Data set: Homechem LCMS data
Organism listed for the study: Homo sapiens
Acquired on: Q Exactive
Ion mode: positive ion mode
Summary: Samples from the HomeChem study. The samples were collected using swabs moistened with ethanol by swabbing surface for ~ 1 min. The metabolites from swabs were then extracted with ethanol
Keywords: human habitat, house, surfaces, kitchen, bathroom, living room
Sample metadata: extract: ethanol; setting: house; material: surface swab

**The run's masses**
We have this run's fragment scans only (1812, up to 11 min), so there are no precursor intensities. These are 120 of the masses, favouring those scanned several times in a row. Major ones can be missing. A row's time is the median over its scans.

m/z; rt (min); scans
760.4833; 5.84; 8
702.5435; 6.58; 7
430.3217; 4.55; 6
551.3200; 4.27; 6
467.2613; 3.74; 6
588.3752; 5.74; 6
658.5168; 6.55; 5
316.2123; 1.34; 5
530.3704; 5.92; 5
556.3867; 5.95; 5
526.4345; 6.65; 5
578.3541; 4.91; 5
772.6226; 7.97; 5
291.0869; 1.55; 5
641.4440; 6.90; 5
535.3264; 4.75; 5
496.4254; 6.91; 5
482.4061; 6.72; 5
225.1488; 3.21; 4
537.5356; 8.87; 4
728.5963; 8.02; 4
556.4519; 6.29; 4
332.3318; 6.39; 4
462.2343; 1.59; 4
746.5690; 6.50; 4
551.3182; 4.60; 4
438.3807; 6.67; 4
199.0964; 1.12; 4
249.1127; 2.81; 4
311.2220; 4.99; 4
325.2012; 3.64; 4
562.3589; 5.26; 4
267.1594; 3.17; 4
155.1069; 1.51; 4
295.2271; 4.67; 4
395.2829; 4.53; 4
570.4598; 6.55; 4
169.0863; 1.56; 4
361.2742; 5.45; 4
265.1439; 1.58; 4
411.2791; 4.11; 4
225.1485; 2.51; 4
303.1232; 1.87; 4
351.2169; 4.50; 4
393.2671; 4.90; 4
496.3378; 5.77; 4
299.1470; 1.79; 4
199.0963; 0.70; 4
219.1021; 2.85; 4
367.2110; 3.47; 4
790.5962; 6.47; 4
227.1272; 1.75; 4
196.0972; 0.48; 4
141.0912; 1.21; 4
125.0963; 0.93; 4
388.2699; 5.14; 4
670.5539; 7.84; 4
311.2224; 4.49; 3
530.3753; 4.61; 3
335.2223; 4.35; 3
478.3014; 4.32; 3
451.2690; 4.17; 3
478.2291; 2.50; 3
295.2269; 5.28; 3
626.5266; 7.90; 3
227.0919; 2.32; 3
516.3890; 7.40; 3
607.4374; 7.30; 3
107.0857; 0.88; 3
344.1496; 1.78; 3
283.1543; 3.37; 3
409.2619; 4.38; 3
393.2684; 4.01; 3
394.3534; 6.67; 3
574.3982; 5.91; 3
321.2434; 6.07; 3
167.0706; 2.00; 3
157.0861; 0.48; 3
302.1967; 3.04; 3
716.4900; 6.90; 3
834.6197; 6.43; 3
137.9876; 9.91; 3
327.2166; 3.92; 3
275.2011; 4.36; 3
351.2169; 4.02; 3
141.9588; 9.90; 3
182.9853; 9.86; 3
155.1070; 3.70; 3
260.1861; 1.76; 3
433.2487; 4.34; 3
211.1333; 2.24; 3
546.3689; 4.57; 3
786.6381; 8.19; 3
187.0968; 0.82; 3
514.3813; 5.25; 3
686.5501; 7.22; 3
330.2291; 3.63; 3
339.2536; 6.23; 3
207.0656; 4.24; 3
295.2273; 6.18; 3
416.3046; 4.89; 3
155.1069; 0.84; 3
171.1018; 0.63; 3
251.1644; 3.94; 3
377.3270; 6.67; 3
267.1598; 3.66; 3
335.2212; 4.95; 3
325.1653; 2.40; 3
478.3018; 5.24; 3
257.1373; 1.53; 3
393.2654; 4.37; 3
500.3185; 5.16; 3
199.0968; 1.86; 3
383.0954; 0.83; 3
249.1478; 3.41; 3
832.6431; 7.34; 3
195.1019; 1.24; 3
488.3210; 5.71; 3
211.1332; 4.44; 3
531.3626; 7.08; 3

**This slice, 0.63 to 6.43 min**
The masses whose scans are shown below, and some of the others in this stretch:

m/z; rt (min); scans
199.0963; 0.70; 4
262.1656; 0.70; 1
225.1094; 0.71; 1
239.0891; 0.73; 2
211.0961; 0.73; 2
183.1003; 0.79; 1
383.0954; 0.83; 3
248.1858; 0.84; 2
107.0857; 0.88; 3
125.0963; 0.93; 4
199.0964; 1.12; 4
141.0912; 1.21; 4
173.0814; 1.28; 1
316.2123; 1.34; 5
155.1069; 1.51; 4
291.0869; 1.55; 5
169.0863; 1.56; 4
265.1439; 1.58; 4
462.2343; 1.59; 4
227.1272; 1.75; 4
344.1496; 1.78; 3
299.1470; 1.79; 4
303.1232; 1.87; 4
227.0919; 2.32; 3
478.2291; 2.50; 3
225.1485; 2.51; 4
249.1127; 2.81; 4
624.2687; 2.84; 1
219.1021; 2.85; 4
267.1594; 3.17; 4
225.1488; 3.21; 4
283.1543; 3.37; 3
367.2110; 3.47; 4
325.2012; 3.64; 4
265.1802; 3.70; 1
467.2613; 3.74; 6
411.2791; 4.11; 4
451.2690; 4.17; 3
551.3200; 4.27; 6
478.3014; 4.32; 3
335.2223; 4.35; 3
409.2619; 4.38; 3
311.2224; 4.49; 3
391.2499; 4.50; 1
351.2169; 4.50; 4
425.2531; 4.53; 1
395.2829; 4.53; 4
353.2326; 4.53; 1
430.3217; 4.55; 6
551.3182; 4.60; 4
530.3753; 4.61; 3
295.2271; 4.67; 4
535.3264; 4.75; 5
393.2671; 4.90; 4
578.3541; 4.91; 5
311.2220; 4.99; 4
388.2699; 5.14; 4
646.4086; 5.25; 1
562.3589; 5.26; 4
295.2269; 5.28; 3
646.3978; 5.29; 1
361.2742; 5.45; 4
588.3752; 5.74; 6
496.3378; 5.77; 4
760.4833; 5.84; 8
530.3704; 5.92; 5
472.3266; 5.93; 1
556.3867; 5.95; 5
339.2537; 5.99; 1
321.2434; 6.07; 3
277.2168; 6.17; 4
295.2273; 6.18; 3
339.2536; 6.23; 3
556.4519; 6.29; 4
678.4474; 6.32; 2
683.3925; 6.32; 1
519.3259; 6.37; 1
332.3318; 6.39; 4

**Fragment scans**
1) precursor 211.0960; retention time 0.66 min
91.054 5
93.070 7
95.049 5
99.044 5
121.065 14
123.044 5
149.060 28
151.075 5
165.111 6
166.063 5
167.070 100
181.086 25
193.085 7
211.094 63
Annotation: Precursor loses CH2O to 181.086. Small ions: 123.044 C7H7O2+, 121.065 C8H9O+, 99.044 C5H7O2+, 93.070 C7H9+, 91.054 C7H7+. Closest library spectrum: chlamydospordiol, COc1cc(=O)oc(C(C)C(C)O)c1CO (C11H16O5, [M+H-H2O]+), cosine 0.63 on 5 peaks; too weak to name it. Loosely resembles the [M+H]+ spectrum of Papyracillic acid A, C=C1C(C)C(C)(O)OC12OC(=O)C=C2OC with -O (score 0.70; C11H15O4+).

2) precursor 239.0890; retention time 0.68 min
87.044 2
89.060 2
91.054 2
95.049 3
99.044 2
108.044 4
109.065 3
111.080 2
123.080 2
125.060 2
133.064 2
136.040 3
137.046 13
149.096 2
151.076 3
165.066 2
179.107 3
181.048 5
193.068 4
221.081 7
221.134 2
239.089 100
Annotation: The ion is C10H16NaO5+. A better scan would help confirm this.

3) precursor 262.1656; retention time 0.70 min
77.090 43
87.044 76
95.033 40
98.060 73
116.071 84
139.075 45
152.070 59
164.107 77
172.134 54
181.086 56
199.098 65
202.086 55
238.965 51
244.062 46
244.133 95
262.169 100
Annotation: C12H24NO5+; most likely C12H23NO5 as [M+H]+. No structure assigned. A better scan would help confirm this.
Annotated peaks:
  87.044 C4H7O2+
  98.060 C5H8NO+
  116.071 C5H10NO2+
  139.075 C8H11O2+
  164.107 C10H14NO+
  172.134 C9H18NO2+ (C3H6O3 lost)
  181.086 C10H13O3+
  199.098 C10H15O4+

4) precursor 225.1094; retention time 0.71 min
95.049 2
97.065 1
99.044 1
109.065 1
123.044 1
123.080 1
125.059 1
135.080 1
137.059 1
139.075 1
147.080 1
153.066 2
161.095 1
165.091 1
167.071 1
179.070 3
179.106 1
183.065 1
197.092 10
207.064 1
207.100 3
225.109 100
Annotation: Best ion formula, uncertain: C10H18NaO4+. A better scan would help confirm this.

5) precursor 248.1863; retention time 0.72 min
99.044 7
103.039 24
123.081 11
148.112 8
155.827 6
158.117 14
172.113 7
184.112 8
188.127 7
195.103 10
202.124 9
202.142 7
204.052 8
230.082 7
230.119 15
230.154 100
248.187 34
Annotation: Best ion formula, uncertain: C12H26NO4+. A better scan would help confirm this.

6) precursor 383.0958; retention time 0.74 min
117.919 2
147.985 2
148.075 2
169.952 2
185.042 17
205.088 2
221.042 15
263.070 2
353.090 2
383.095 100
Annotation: C15H20NaO10+; most likely C15H20O10 as [M+Na]+. No structure assigned.
Candidates for C15H20O10 [M+Na]+, with the chance of each:
  0.13 Glucosyringic acid, COc1cc(C(=O)O)cc(OC)c1OC1OC(CO)C(O)C(O)C1O
  0.08 COc1cc(C(=O)OC2OC(CO)C(O)C(O)C2O)cc(O)c1OC
  0.07 Benzoic acid + 1O, 2MeO, O-Hex, COc1cc(C(=O)OC2OC(CO)C(O)C(O)C2O)cc(OC)c1O
  0.06 COc1cc(C(=O)OC2C(O)C(O)C(O)C(O)C2O)cc(OC)c1O
  0.66 something else
Annotated peaks:
  185.042 C6H10NaO5+
  221.042 C9H10NaO5+
  383.095 precursor

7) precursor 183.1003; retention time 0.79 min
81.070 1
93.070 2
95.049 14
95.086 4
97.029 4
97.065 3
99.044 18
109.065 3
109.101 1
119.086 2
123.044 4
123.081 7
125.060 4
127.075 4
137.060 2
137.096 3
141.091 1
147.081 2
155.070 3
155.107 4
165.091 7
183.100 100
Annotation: Precursor loses H2O to 165.091. Small ions: 155.107 C9H15O2+, 155.070 C8H11O3+, 141.091 C8H13O2+, 137.096 C9H13O+, 127.075 C7H11O2+, 125.060 C7H9O2+, 123.044 C7H7O2+, 119.086 C9H11+, 109.101 C8H13+, 109.065 C7H9O+, 99.044 C5H7O2+, 97.065 C6H9O+, 97.029 C5H5O2+, 95.086 C7H11+, 95.049 C6H7O+, 93.070 C7H9+, 81.070 C6H9+.

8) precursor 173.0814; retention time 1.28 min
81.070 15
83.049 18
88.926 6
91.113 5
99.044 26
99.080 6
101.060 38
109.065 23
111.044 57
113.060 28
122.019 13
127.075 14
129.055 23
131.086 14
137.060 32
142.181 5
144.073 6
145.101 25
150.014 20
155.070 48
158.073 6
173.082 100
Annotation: The ion is C8H13O4+.
Annotated peaks:
  81.070 C6H9+ (C2H4O4 lost)
  83.049 C5H7O+ (C3H6O3 lost)
  99.044 C5H7O2+ (C3H6O2 lost)
  99.080 C6H11O+ (C2H2O3 lost)
  101.060 C5H9O2+ (C3H4O2 lost)
  109.065 C7H9O+ (CH2O2 + H2O lost)
  111.044 C6H7O2+ (C2H6O2 lost)
  113.060 C6H9O2+ (C2H4O2 lost)
  127.075 C7H11O2+ (CH2O2 lost)
  129.055 C6H9O3+ (C2H4O lost)
  137.060 C8H9O2+ (2 H2O lost)
  155.070 C8H11O3+ (H2O lost)
  173.082 precursor

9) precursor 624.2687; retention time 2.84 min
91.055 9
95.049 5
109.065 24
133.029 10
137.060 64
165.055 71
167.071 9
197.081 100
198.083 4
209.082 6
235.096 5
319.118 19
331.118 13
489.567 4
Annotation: C30H42NO13+; most likely C30H38O13 as [M+NH4]+. No structure assigned. Class: Dibenzylbutane lignans.
Annotated peaks:
  91.055 C7H7+
  95.049 C6H7O+
  109.065 C7H9O+
  133.029 C8H5O2+
  137.060 C8H9O2+
  165.055 C9H9O3+
  167.071 C9H11O3+
  197.081 C10H13O4+
  209.082 C11H13O4+
  235.096 C13H15O4+
  319.118 C17H19O6+
  331.118 C18H19O6+

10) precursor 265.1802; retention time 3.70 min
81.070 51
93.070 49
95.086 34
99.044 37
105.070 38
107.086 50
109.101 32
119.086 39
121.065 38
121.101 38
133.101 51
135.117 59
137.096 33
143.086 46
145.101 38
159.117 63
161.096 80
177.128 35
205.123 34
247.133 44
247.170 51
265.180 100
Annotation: The ion is C16H25O3+.
Annotated peaks:
  81.070 C6H9+
  93.070 C7H9+
  95.086 C7H11+
  99.044 C5H7O2+
  105.070 C8H9+
  107.086 C8H11+
  109.101 C8H13+
  119.086 C9H11+
  121.065 C8H9O+
  135.117 C10H15+
  137.096 C9H13O+
  143.086 C11H11+
  159.117 C12H15+
  161.096 C11H13O+
  177.128 C12H17O+ (C4H8O2 lost)
  205.123 C13H17O2+ (C3H8O lost)
  247.170 C16H23O2+ (H2O lost)
  265.180 precursor

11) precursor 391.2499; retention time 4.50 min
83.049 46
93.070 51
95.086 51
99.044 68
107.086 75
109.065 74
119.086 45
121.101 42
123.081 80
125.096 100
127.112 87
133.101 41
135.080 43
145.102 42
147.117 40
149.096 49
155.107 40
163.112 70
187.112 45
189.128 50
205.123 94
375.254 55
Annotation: The ion is C23H35O5+.
Annotated peaks:
  83.049 C5H7O+
  93.070 C7H9+
  95.086 C7H11+
  99.044 C5H7O2+
  107.086 C8H11+
  109.065 C7H9O+
  119.086 C9H11+
  127.112 C8H15O+
  147.117 C11H15+
  155.107 C9H15O2+
  163.112 C11H15O+
  187.112 C13H15O+
  189.128 C13H17O+
  205.123 C13H17O2+

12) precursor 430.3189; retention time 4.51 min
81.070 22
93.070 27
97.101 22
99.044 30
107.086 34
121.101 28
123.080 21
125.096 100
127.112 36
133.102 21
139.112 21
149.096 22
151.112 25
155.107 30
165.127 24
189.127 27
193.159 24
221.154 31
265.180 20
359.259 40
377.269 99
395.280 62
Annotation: C23H44NO6+; most likely C23H40O6 as [M+NH4]+. No structure assigned.
Annotated peaks:
  81.070 C6H9+
  93.070 C7H9+
  97.101 C7H13+
  99.044 C5H7O2+
  107.086 C8H11+
  127.112 C8H15O+
  139.112 C9H15O+
  151.112 C10H15O+
  155.107 C9H15O2+
  165.127 C11H17O+
  189.127 C13H17O+
  193.159 C13H21O+
  221.154 C14H21O2+
  359.259 C23H35O3+
  377.269 C23H37O4+ (2 H2O + NH3 lost)
  395.280 C23H39O5+ (H2O + NH3 lost)

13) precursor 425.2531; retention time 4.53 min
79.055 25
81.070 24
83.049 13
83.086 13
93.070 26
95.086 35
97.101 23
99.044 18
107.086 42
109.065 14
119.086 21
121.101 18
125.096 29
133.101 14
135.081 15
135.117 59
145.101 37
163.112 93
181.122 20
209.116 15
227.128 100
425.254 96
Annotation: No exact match. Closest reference: FA 18:3;O2 ([M+H-H2O]+ 293.2111), shifted by +132.0423 (+C5H8O4). Ion formula C23H37O7+. The link is tentative.
Annotated peaks:
  79.055 C6H7+
  81.070 C6H9+
  83.049 C5H7O+
  83.086 C6H11+
  93.070 C7H9+
  95.086 C7H11+
  97.101 C7H13+
  107.086 C8H11+
  109.065 C7H9O+
  119.086 C9H11+
  135.117 C10H15+
  163.112 C11H15O+
  227.128 C12H19O4+
  425.254 precursor

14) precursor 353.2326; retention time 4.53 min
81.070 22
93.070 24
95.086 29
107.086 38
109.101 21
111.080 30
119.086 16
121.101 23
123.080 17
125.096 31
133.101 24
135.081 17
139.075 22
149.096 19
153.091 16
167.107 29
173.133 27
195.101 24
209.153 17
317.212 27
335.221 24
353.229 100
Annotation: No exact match. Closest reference: FA 18:2;O3 ([M+H-H2O]+ 311.2217), shifted by +42.0106 (+C2H2O). That gives C20H33O5+. The scaffold is a hypothesis.
Annotated peaks:
  81.070 C6H9+
  93.070 C7H9+
  95.086 C7H11+
  107.086 C8H11+
  109.101 C8H13+
  111.080 C7H11O+
  119.086 C9H11+
  139.075 C8H11O2+
  153.091 C9H13O2+
  167.107 C10H15O2+
  173.133 C13H17+
  317.212 C20H29O3+ (2 H2O lost)
  335.221 C20H31O4+ (H2O lost)
  353.229 precursor

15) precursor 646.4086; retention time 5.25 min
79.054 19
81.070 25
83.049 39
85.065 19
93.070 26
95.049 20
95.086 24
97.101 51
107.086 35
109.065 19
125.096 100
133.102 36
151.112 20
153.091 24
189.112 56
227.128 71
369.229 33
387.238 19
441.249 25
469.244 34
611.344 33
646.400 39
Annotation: Small ions: 151.112 C10H15O+, 109.065 C7H9O+, 107.086 C8H11+, 97.101 C7H13+, 95.086 C7H11+, 95.049 C6H7O+, 93.070 C7H9+, 85.065 C5H9O+, 83.049 C5H7O+, 81.070 C6H9+, 79.054 C6H7+. Candidate ion formulas, none certain: C33H61NO9P+, score 0.36.

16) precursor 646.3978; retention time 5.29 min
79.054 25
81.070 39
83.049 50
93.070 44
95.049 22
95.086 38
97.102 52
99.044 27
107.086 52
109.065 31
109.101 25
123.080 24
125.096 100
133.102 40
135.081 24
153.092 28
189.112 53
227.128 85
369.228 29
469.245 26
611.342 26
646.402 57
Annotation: Small ions: 153.092 C9H13O2+, 109.101 C8H13+, 109.065 C7H9O+, 107.086 C8H11+, 99.044 C5H7O2+, 97.102 C7H13+, 95.086 C7H11+, 95.049 C6H7O+, 93.070 C7H9+, 83.049 C5H7O+, 81.070 C6H9+, 79.054 C6H7+. Candidate ion formulas, none certain: C36H56NO9+, score 0.19.

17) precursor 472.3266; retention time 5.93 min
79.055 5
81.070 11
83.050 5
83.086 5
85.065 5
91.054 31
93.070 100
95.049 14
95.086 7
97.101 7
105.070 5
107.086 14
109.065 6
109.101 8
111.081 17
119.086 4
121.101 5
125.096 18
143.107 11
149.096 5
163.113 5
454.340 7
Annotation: Best ion formula, uncertain: C25H46NO7+.
Annotated peaks:
  79.055 C6H7+
  81.070 C6H9+
  83.050 C5H7O+
  83.086 C6H11+
  85.065 C5H9O+
  91.054 C7H7+
  93.070 C7H9+
  95.049 C6H7O+
  95.086 C7H11+
  97.101 C7H13+
  105.070 C8H9+
  107.086 C8H11+
  109.065 C7H9O+
  109.101 C8H13+
  111.081 C7H11O+
  119.086 C9H11+
  143.107 C8H15O2+
  163.113 C11H15O+

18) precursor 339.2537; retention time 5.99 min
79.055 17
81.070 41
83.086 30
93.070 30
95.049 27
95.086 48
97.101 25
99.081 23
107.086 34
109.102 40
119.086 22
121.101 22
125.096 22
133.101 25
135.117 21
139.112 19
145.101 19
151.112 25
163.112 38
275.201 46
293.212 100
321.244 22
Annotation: A weak lead: FA 18:3;O2 ethyl ester, C20H34O4, [M+H]+.
Annotated peaks:
  79.055 C6H7+
  81.070 C6H9+
  83.086 C6H11+
  93.070 C7H9+
  95.049 C6H7O+
  95.086 C7H11+
  97.101 C7H13+
  99.081 C6H11O+
  107.086 C8H11+
  109.102 C8H13+
  119.086 C9H11+
  135.117 C10H15+
  139.112 C9H15O+
  151.112 C10H15O+
  163.112 C11H15O+
  275.201 C18H27O2+
  293.212 C18H29O3+ (C2H6O lost)
  321.244 C20H33O3+ (H2O lost)

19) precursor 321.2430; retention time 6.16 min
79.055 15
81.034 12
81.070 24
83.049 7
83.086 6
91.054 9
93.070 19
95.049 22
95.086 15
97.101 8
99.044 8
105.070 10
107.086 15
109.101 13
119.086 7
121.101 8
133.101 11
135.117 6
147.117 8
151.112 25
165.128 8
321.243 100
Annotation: Appears at about the same time as scan 18, and the two masses fit one molecule, C20H34O4, as [M+H]+ there and [M+H-H2O]+ here. That would make the ion C20H33O3+.
Annotated peaks:
  79.055 C6H7+
  81.034 C5H5O+
  81.070 C6H9+
  83.049 C5H7O+
  83.086 C6H11+
  91.054 C7H7+
  93.070 C7H9+
  95.049 C6H7O+
  95.086 C7H11+
  97.101 C7H13+
  99.044 C5H7O2+
  105.070 C8H9+
  107.086 C8H11+
  109.101 C8H13+
  119.086 C9H11+
  135.117 C10H15+
  147.117 C11H15+
  151.112 C10H15O+
  165.128 C11H17O+
  321.243 precursor

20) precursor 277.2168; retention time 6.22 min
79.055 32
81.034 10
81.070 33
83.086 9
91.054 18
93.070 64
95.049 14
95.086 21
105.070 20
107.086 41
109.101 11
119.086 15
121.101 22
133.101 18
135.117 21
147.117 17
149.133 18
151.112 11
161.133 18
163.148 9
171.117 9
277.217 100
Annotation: The ion is C18H29O2+.
Annotated peaks:
  79.055 C6H7+
  81.034 C5H5O+
  81.070 C6H9+
  83.086 C6H11+
  91.054 C7H7+
  93.070 C7H9+
  95.049 C6H7O+
  95.086 C7H11+
  105.070 C8H9+
  107.086 C8H11+
  109.101 C8H13+
  119.086 C9H11+
  135.117 C10H15+
  147.117 C11H15+
  149.133 C11H17+
  151.112 C10H15O+
  161.133 C12H17+
  163.148 C12H19+
  277.217 precursor

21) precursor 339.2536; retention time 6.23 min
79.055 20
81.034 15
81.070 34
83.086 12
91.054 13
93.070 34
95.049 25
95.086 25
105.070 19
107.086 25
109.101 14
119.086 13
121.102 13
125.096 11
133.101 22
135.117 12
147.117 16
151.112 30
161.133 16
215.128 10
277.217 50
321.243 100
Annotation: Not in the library, but it fragments like FA 18:3;O offset by +44.0262 = +C2H4O. That gives C20H34O4 ([M+H]+). The link is tentative.
Annotated peaks:
  79.055 C6H7+
  81.034 C5H5O+
  81.070 C6H9+
  83.086 C6H11+
  91.054 C7H7+
  93.070 C7H9+
  95.049 C6H7O+
  95.086 C7H11+
  105.070 C8H9+
  107.086 C8H11+
  109.101 C8H13+
  119.086 C9H11+
  135.117 C10H15+
  147.117 C11H15+
  151.112 C10H15O+
  161.133 C12H17+
  277.217 C18H29O2+ (C2H6O2 lost)
  321.243 C20H33O3+ (H2O lost)

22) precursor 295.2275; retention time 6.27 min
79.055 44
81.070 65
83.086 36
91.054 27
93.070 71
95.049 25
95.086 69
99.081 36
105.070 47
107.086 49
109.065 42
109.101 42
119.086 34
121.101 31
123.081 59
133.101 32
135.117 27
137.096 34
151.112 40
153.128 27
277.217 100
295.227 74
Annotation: The ion is C18H31O3+.
Annotated peaks:
  79.055 C6H7+
  81.070 C6H9+
  83.086 C6H11+
  91.054 C7H7+
  93.070 C7H9+
  95.049 C6H7O+
  95.086 C7H11+
  99.081 C6H11O+
  105.070 C8H9+
  107.086 C8H11+
  109.065 C7H9O+
  109.101 C8H13+
  119.086 C9H11+
  135.117 C10H15+
  137.096 C9H13O+
  151.112 C10H15O+
  153.128 C10H17O+
  277.217 C18H29O2+ (H2O lost)
  295.227 precursor

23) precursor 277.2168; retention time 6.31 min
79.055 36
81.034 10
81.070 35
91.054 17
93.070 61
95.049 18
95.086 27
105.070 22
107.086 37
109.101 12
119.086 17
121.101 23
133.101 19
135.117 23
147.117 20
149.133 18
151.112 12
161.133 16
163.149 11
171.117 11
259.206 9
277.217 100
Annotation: The ion is C18H29O2+.
Annotated peaks:
  79.055 C6H7+
  81.034 C5H5O+
  81.070 C6H9+
  91.054 C7H7+
  93.070 C7H9+
  95.049 C6H7O+
  95.086 C7H11+
  105.070 C8H9+
  107.086 C8H11+
  109.101 C8H13+
  119.086 C9H11+
  135.117 C10H15+
  147.117 C11H15+
  149.133 C11H17+
  151.112 C10H15O+
  161.133 C12H17+
  163.149 C12H19+
  259.206 C18H27O+ (H2O lost)
  277.217 precursor

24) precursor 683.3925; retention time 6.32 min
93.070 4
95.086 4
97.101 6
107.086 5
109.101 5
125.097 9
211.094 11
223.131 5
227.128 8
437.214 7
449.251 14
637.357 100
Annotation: Small ions: 97.101 C7H13+.

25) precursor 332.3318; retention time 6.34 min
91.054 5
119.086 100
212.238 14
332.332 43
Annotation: The ion is C23H42N+. Class: Benzene and substituted derivatives.
Annotated peaks:
  91.054 C7H7+
  119.086 C9H11+
  212.238 C14H30N+
  332.332 precursor

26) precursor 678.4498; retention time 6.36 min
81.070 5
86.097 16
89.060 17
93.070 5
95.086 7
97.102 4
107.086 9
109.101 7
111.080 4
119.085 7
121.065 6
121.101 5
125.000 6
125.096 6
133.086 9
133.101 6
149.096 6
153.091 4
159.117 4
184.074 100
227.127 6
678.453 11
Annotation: [M+H]+ of PC O-30:7, C38H64NO7P (rule-based lipid annotation). Sum composition; the individual chains are not resolved.
Annotated peaks:
  81.070 C6H9+
  86.097 C5H12N+
  93.070 C7H9+
  95.086 C7H11+
  97.102 C7H13+
  107.086 C8H11+
  109.101 C8H13+
  111.080 C7H11O+
  119.085 C9H11+
  121.065 C8H9O+
  125.000 C2H6O4P+
  153.091 C9H13O2+
  159.117 C12H15+
  184.074 C5H15NO4P+
  227.127 C12H19O4+
  678.453 precursor

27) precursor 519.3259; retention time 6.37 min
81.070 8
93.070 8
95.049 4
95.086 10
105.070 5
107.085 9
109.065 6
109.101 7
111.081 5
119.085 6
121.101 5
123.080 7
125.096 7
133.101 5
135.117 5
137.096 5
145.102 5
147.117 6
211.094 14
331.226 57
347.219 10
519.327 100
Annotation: Small ions: 147.117 C11H15+, 137.096 C9H13O+, 135.117 C10H15+, 119.085 C9H11+, 111.081 C7H11O+, 109.101 C8H13+, 109.065 C7H9O+, 107.085 C8H11+, 105.070 C8H9+, 95.086 C7H11+, 95.049 C6H7O+, 93.070 C7H9+, 81.070 C6H9+.

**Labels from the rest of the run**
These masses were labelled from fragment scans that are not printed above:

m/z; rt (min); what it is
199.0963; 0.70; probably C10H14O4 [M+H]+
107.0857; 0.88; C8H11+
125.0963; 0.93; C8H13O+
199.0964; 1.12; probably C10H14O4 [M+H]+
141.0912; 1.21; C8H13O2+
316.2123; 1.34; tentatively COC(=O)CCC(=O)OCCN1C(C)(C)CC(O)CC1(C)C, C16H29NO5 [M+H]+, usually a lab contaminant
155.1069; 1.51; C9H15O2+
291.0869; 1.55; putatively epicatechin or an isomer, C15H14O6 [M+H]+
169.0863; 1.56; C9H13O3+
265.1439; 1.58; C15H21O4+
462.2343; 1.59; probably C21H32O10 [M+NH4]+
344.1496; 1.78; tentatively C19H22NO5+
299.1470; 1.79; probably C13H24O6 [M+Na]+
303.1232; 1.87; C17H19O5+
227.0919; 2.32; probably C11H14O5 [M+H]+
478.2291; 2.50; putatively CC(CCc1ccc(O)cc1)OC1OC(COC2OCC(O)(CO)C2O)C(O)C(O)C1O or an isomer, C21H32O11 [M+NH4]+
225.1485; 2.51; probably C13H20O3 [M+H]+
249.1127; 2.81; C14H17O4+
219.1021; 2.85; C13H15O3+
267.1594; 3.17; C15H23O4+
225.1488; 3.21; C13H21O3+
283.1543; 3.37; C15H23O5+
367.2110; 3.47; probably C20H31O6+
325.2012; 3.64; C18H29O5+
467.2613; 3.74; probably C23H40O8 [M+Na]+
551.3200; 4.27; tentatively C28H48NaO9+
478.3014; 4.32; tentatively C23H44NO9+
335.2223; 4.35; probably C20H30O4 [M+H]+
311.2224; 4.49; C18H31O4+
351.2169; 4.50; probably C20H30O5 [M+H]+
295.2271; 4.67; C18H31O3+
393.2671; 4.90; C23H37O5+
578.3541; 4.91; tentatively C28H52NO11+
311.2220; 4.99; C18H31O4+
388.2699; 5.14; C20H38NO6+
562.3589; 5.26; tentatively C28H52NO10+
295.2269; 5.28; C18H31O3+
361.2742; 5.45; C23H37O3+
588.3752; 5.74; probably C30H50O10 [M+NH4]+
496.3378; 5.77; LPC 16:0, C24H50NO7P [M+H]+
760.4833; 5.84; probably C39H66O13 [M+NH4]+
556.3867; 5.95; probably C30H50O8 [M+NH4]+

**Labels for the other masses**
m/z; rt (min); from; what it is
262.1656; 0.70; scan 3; probably C12H23NO5 [M+H]+
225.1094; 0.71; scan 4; tentatively C10H18NaO4+
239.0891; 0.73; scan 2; probably C10H16NaO5+
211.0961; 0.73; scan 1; unlabelled
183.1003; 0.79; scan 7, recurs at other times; unlabelled (perhaps background, or a peak's tail)
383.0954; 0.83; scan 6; probably C15H20O10 [M+Na]+
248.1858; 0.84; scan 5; tentatively C12H26NO4+
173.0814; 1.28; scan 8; C8H13O4+
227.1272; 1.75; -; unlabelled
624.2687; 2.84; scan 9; probably C30H38O13 [M+NH4]+
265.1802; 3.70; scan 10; C16H25O3+
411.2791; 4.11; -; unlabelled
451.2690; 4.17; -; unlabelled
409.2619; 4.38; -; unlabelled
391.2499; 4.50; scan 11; C23H35O5+
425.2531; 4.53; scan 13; C23H37O7+
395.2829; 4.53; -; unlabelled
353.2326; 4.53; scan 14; C20H33O5+
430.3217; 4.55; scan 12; probably C23H40O6 [M+NH4]+
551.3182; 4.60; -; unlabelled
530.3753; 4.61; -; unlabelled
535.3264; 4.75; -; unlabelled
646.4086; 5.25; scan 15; unlabelled
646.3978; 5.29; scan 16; unlabelled
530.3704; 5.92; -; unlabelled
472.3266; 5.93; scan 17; tentatively C25H46NO7+
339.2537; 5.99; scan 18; tentatively FA 18:3;O2 ethyl ester, C20H34O4 [M+H]+
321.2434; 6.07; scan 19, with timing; probably [M+H-H2O]+ of the molecule that gives 339.2537 (tentatively FA 18:3;O2 ethyl ester)
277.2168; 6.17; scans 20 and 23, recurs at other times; C18H29O2+ (perhaps background, or a peak's tail)
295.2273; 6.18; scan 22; C18H31O3+
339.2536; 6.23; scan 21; probably C20H34O4 [M+H]+
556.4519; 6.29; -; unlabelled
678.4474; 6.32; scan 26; PC O-30:7, C38H64NO7P [M+H]+
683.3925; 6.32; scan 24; unlabelled
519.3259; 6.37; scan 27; unlabelled
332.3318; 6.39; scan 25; C23H42N+

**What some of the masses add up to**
- At 5.99 min, 2 masses probably come from one molecule, tentatively FA 18:3;O2 ethyl ester (C20H34O4): 339.2537 [M+H]+ and 321.2434 [M+H-H2O]+.